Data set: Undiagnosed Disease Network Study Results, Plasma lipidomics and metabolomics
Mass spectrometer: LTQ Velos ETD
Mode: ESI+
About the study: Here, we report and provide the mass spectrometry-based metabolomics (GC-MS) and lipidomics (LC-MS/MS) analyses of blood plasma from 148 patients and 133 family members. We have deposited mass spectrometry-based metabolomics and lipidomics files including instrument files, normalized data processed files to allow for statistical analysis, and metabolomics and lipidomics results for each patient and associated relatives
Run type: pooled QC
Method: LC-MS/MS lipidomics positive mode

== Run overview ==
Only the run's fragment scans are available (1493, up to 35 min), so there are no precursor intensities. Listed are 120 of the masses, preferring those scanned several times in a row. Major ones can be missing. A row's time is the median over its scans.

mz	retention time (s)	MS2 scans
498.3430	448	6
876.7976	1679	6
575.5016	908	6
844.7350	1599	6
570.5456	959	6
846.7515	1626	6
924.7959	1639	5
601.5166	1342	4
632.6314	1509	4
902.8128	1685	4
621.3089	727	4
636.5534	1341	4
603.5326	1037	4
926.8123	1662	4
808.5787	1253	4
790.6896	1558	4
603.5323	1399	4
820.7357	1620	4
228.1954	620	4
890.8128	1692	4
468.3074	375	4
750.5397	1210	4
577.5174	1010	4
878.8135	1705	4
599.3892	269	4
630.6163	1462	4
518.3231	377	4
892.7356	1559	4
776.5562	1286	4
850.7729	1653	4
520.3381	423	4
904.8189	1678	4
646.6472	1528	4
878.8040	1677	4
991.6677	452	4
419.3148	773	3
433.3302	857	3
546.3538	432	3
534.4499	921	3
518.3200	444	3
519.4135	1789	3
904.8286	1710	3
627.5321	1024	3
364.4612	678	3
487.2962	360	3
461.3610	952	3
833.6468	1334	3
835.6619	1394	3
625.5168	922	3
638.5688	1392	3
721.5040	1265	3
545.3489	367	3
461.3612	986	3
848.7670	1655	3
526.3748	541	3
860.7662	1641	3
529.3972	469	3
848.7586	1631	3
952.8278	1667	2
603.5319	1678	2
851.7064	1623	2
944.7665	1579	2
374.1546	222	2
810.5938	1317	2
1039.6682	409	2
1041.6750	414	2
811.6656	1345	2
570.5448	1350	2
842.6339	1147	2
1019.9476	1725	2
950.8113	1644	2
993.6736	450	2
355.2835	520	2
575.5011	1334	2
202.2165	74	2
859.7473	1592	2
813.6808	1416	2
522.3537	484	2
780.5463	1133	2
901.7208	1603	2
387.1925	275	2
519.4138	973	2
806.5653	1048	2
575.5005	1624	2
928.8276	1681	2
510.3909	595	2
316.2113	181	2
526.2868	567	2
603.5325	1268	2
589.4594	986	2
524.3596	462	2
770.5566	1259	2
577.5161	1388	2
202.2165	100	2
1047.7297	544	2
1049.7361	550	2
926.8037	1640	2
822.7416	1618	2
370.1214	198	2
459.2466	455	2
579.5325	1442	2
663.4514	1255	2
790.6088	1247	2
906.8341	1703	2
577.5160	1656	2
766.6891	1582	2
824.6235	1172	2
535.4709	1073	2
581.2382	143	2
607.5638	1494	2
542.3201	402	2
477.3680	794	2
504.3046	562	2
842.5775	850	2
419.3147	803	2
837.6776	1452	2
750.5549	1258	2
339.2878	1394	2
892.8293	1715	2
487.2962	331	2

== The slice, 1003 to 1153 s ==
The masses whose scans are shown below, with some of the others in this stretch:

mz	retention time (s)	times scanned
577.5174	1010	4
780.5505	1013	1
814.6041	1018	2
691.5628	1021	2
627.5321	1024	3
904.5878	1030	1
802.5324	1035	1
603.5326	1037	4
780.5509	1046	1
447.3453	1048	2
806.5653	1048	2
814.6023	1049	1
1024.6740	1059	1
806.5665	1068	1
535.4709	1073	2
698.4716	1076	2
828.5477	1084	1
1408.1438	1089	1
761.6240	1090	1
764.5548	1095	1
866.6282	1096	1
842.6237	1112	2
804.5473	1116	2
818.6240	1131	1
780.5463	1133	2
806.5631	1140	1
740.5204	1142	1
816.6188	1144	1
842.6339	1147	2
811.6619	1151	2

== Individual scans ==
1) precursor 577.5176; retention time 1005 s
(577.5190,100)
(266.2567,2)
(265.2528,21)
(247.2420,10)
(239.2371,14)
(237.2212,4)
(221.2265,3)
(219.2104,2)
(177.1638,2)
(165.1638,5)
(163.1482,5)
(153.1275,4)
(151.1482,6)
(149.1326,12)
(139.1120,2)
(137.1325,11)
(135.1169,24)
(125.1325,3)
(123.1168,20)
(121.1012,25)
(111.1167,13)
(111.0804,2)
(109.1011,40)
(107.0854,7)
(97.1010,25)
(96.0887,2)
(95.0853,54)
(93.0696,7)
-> Composition C37H69O4+; not identified further. Estimated probability 1.00. Likely class: Glycerolipids.
Peak assignments:
93.0696 C7H9+
95.0853 C7H11+
97.1010 C7H13+
107.0854 C8H11+
109.1011 C8H13+
111.1167 C8H15+
121.1012 C9H13+
123.1168 C9H15+
125.1325 C9H17+
135.1169 C10H15+
137.1325 C10H17+
149.1326 C11H17+
151.1482 C11H19+
153.1275 C10H17O+
163.1482 C12H19+
165.1638 C12H21+
221.2265 C16H29+
237.2212 C16H29O+
239.2371 C16H31O+
247.2420 C18H31+
265.2528 C18H33O+
577.5190 C37H69O4+ precursor

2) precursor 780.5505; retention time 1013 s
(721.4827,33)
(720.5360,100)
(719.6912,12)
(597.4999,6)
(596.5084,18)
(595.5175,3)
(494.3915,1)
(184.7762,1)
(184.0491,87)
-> Ion formula probably C44H79NO8P+. Estimated probability 0.89.
Peak assignments:
721.4827 C41H70O8P+ (loss of C3H9N)

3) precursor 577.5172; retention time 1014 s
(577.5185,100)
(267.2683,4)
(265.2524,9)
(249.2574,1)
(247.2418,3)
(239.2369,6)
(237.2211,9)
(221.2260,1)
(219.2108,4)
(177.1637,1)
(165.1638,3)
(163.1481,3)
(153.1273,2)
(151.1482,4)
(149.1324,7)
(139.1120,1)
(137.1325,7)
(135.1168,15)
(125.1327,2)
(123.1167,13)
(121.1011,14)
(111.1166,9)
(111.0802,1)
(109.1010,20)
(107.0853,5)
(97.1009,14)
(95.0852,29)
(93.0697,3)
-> Composition C37H69O4+; not identified further. Estimated probability 1.00. Likely class: Glycerolipids.
Peak assignments:
93.0697 C7H9+
95.0852 C7H11+
97.1009 C7H13+
107.0853 C8H11+
109.1010 C8H13+
111.0802 C7H11O+
111.1166 C8H15+
121.1011 C9H13+
123.1167 C9H15+
125.1327 C9H17+
135.1168 C10H15+
137.1325 C10H17+
149.1324 C11H17+
151.1482 C11H19+
153.1273 C10H17O+
163.1481 C12H19+
165.1638 C12H21+
219.2108 C16H27+
221.2260 C16H29+
237.2211 C16H29O+
239.2369 C16H31O+
247.2418 C18H31+
265.2524 C18H33O+
267.2683 C18H35O+
577.5185 C37H69O4+ precursor

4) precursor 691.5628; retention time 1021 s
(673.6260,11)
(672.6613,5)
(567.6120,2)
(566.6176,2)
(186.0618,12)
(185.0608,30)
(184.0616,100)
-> Reads as inorganic or metal-containing ion. A better scan would help confirm this. Estimated probability 0.67.

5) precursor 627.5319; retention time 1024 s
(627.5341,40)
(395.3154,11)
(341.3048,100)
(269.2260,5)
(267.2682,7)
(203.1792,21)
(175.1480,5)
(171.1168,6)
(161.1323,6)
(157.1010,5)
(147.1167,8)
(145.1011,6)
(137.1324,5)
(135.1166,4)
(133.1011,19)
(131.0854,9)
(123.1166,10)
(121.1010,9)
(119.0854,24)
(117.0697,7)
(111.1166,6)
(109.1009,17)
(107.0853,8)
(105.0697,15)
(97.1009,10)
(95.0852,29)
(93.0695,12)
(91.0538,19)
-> Ion formula probably C41H71O4+.
Peak assignments:
91.0538 C7H7+
93.0695 C7H9+
95.0852 C7H11+
97.1009 C7H13+
105.0697 C8H9+
107.0853 C8H11+
109.1009 C8H13+
111.1166 C8H15+
117.0697 C9H9+
119.0854 C9H11+
121.1010 C9H13+
123.1166 C9H15+
131.0854 C10H11+
133.1011 C10H13+
135.1166 C10H15+
137.1324 C10H17+
145.1011 C11H13+
147.1167 C11H15+
157.1010 C12H13+
161.1323 C12H17+
171.1168 C13H15+
175.1480 C13H19+
203.1792 C15H23+
267.2682 C18H35O+
269.2260 C20H29+
341.3048 C21H41O3+
395.3154 C24H43O4+
627.5341 C41H71O4+ precursor

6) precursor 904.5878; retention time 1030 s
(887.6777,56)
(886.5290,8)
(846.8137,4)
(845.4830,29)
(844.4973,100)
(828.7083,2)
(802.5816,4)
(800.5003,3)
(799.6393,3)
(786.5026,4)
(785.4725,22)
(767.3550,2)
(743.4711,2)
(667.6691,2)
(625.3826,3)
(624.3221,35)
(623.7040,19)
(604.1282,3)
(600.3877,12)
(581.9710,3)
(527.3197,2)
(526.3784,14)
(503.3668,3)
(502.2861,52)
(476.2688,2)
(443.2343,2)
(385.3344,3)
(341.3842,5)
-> Ion formula probably C47H87NO13P+. Some main peaks are unassigned, so the spectrum may be mixed.

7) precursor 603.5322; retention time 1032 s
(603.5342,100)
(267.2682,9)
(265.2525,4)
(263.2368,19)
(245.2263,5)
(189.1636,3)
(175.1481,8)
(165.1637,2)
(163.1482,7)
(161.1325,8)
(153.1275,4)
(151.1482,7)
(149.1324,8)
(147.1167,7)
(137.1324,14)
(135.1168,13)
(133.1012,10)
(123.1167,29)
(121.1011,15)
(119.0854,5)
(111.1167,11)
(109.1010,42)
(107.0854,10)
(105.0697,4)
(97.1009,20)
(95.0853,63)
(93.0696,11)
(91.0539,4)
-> Likely formula C39H72O5 ([M+H-H2O]+, ion C39H71O4+). Estimated probability 0.92. Likely class: Glycerolipids.
Peak assignments:
91.0539 C7H7+
93.0696 C7H9+
95.0853 C7H11+
97.1009 C7H13+
105.0697 C8H9+
107.0854 C8H11+
109.1010 C8H13+
111.1167 C8H15+
119.0854 C9H11+
121.1011 C9H13+
123.1167 C9H15+
133.1012 C10H13+
135.1168 C10H15+
137.1324 C10H17+
147.1167 C11H15+
149.1324 C11H17+
151.1482 C11H19+
153.1275 C10H17O+
161.1325 C12H17+
163.1482 C12H19+
175.1481 C13H19+
189.1636 C14H21+
245.2263 C18H29+
263.2368 C18H31O+
265.2525 C18H33O+
267.2682 C18H35O+
603.5342 C39H71O4+ precursor

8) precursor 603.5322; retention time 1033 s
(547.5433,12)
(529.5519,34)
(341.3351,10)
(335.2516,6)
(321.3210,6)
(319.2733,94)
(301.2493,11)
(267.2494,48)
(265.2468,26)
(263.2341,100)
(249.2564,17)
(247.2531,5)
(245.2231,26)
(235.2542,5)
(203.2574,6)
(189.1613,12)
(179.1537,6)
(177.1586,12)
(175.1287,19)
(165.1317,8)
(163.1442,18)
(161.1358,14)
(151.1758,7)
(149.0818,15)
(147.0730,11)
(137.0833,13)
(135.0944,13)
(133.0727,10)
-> Ion formula probably C39H71O4+. Some main peaks are unassigned, so the spectrum may be mixed.

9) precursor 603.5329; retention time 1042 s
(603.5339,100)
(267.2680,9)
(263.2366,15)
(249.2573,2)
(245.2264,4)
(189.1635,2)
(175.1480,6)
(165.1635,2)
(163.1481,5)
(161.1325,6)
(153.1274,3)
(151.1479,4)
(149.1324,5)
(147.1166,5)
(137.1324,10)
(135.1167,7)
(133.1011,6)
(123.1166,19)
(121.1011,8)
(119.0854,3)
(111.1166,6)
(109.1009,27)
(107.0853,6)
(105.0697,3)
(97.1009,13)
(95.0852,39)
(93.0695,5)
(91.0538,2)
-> Likely formula C39H72O5 ([M+H-H2O]+, ion C39H71O4+). Estimated probability 0.92. Likely class: Glycerolipids.
Peak assignments:
91.0538 C7H7+
93.0695 C7H9+
95.0852 C7H11+
97.1009 C7H13+
105.0697 C8H9+
107.0853 C8H11+
109.1009 C8H13+
111.1166 C8H15+
119.0854 C9H11+
121.1011 C9H13+
123.1166 C9H15+
133.1011 C10H13+
135.1167 C10H15+
137.1324 C10H17+
147.1166 C11H15+
149.1324 C11H17+
151.1479 C11H19+
153.1274 C10H17O+
161.1325 C12H17+
163.1481 C12H19+
165.1635 C12H21+
175.1480 C13H19+
189.1635 C14H21+
245.2264 C18H29+
249.2573 C18H33+
263.2366 C18H31O+
267.2680 C18H35O+
603.5339 C39H71O4+ precursor

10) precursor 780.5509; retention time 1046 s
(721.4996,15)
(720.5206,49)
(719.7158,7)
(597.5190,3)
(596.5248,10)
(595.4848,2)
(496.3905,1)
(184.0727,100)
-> Fragments are those of a phosphatidylcholine. Mass fits PC 36:5, C44H78NO8P, as [M+H]+. Sum composition; the individual chains are not resolved.
Peak assignments:
184.0727 C5H15NO4P+
596.5248 C36H70NO5+
721.4996 C41H72NO7P+•

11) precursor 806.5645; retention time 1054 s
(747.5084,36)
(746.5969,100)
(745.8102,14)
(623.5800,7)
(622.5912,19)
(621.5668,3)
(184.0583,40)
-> Ion formula probably C46H81NO8P+. A better scan would help confirm this.

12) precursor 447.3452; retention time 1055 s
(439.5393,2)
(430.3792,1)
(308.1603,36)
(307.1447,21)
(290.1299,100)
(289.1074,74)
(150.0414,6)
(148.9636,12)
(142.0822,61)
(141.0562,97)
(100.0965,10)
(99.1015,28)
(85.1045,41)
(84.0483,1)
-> Ion formula probably C28H47O4+. A better scan would help confirm this. Some main peaks are unassigned, so the spectrum may be mixed.

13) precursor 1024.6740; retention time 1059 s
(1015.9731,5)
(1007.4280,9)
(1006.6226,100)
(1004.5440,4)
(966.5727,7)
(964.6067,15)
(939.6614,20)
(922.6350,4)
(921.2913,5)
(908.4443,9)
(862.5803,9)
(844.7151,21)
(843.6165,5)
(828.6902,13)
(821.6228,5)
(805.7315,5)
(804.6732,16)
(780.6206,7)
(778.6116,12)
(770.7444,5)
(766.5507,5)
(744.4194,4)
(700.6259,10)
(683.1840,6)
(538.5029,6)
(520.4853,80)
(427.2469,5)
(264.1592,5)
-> Ion formula probably C52H98NO18+. A better scan would help confirm this. Some main peaks are unassigned, so the spectrum may be mixed.

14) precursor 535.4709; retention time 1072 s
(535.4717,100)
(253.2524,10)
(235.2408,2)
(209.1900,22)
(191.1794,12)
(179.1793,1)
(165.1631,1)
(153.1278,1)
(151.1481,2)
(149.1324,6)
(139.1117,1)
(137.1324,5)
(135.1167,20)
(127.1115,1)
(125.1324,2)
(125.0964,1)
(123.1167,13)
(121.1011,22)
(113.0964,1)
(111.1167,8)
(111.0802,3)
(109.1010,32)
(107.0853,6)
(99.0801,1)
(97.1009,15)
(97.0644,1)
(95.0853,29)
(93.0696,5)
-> Composition C34H63O4+; not identified further. Estimated probability 0.95. Likely class: Glycerolipids.
Peak assignments:
93.0696 C7H9+
95.0853 C7H11+
97.0644 C6H9O+
97.1009 C7H13+
107.0853 C8H11+
109.1010 C8H13+
111.0802 C7H11O+
111.1167 C8H15+
121.1011 C9H13+
123.1167 C9H15+
125.1324 C9H17+
135.1167 C10H15+
137.1324 C10H17+
149.1324 C11H17+
151.1481 C11H19+
153.1278 C10H17O+
191.1794 C14H23+
209.1900 C14H25O+
235.2408 C17H31+
253.2524 C17H33O+
535.4717 C34H63O4+ precursor

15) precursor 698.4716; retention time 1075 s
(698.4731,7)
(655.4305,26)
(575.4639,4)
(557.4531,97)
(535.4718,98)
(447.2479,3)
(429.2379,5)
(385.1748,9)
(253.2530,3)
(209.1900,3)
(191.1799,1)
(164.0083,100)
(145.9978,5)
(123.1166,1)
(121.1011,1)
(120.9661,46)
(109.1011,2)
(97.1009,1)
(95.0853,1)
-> Likely formula C36H70NO8P ([M+Na]+, ion C36H70NNaO8P+). Estimated probability 0.99.
Peak assignments:
145.9978 C2H6NNaO3P+
164.0083 C2H8NNaO4P+
385.1748 C17H31NaO6P+
557.4531 C34H62NaO4+
655.4305 C34H65NaO8P+ (loss of C2H5N)
698.4731 C36H70NNaO8P+ precursor

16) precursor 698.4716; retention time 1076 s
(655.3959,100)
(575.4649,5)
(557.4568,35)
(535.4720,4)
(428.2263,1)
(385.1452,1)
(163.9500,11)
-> Composition C36H70NNaO8P+; not identified further. A better scan would help confirm this. Some main peaks are unassigned, so the spectrum may be mixed.

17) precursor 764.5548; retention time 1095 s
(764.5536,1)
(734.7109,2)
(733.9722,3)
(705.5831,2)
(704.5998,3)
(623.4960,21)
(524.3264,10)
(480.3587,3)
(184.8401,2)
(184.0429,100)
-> Likely the lipid PC 36:4 (C44H80NO8P, [M+H-H2O]+). A better scan would help confirm this. Estimated probability 0.72.
Peak assignments:
524.3264 C29H49O6P+•
764.5536 C44H79NO7P+ precursor

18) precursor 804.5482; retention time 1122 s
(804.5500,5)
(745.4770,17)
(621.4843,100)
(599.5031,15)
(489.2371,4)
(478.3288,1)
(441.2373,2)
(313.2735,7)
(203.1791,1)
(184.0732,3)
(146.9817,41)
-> Likely formula C44H80NO8P ([M+Na]+, ion C44H80NNaO8P+). Estimated probability 0.95. Likely class: Glycerophospholipids.
Peak assignments:
146.9817 C2H5NaO4P+
313.2735 C19H37O3+
489.2371 C25H39NaO6P+
745.4770 C41H71NaO8P+ (loss of C3H9N)
804.5500 C44H80NNaO8P+ precursor

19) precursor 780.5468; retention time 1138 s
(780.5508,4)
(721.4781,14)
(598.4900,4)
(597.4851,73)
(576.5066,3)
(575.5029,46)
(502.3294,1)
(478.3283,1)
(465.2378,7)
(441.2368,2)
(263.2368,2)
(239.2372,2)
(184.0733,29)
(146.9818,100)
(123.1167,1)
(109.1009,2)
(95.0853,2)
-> Likely formula C42H80NO8P ([M+Na]+, ion C42H80NNaO8P+). Estimated probability 0.83. Likely class: Glycerophospholipids.
Peak assignments:
146.9818 C2H5NaO4P+
465.2378 C23H39NaO6P+
721.4781 C39H71NaO8P+ (loss of C3H9N)
780.5508 C42H80NNaO8P+ precursor

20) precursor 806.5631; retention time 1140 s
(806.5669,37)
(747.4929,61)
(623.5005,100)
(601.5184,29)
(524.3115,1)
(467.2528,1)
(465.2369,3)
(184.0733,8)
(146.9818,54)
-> Likely the lipid PC 36:3 (C44H82NO8P, [M+Na]+). Estimated probability 0.84.
Peak assignments:
146.9818 C2H5NaO4P+
747.4929 C41H73NaO8P+ (loss of C3H9N)
806.5669 C44H82NNaO8P+ precursor

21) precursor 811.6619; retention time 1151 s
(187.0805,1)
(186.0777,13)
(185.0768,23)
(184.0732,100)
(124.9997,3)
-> Lipid: SM 42:3;O2 (C47H91N2O6P, [M+H]+). Only the total of carbons and double bonds is known.
Peak assignments:
184.0732 C5H15NO4P+

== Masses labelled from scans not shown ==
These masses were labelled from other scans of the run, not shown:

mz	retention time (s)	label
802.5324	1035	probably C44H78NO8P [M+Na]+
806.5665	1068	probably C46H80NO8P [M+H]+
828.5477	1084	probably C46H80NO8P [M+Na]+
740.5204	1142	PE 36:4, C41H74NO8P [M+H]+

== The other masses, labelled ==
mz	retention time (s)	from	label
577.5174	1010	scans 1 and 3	C37H69O4+
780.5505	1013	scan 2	tentatively C44H79NO8P+
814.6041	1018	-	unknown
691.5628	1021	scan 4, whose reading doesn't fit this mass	unknown
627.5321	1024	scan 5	tentatively C41H71O4+
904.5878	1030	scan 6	tentatively C47H87NO13P+ (the spectrum may be mixed)
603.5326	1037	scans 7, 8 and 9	probably C39H72O5 [M+H-H2O]+
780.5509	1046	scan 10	PC 36:5, C44H78NO8P [M+H]+
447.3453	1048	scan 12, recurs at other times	tentatively C28H47O4+ (the spectrum may be mixed) (perhaps background, or a peak's tail)
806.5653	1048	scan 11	tentatively C46H81NO8P+
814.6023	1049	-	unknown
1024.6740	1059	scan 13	tentatively C52H98NO18+ (the spectrum may be mixed)
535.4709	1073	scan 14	C34H63O4+
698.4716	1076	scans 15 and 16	probably C36H70NO8P [M+Na]+
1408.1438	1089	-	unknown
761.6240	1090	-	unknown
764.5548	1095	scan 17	likely PC 36:4, C44H80NO8P [M+H-H2O]+
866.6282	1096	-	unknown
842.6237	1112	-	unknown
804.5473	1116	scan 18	probably C44H80NO8P [M+Na]+
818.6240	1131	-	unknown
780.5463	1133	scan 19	probably C42H80NO8P [M+Na]+
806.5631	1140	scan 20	likely PC 36:3, C44H82NO8P [M+Na]+
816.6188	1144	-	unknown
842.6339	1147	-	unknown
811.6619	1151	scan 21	SM 42:3;O2, C47H91N2O6P [M+H]+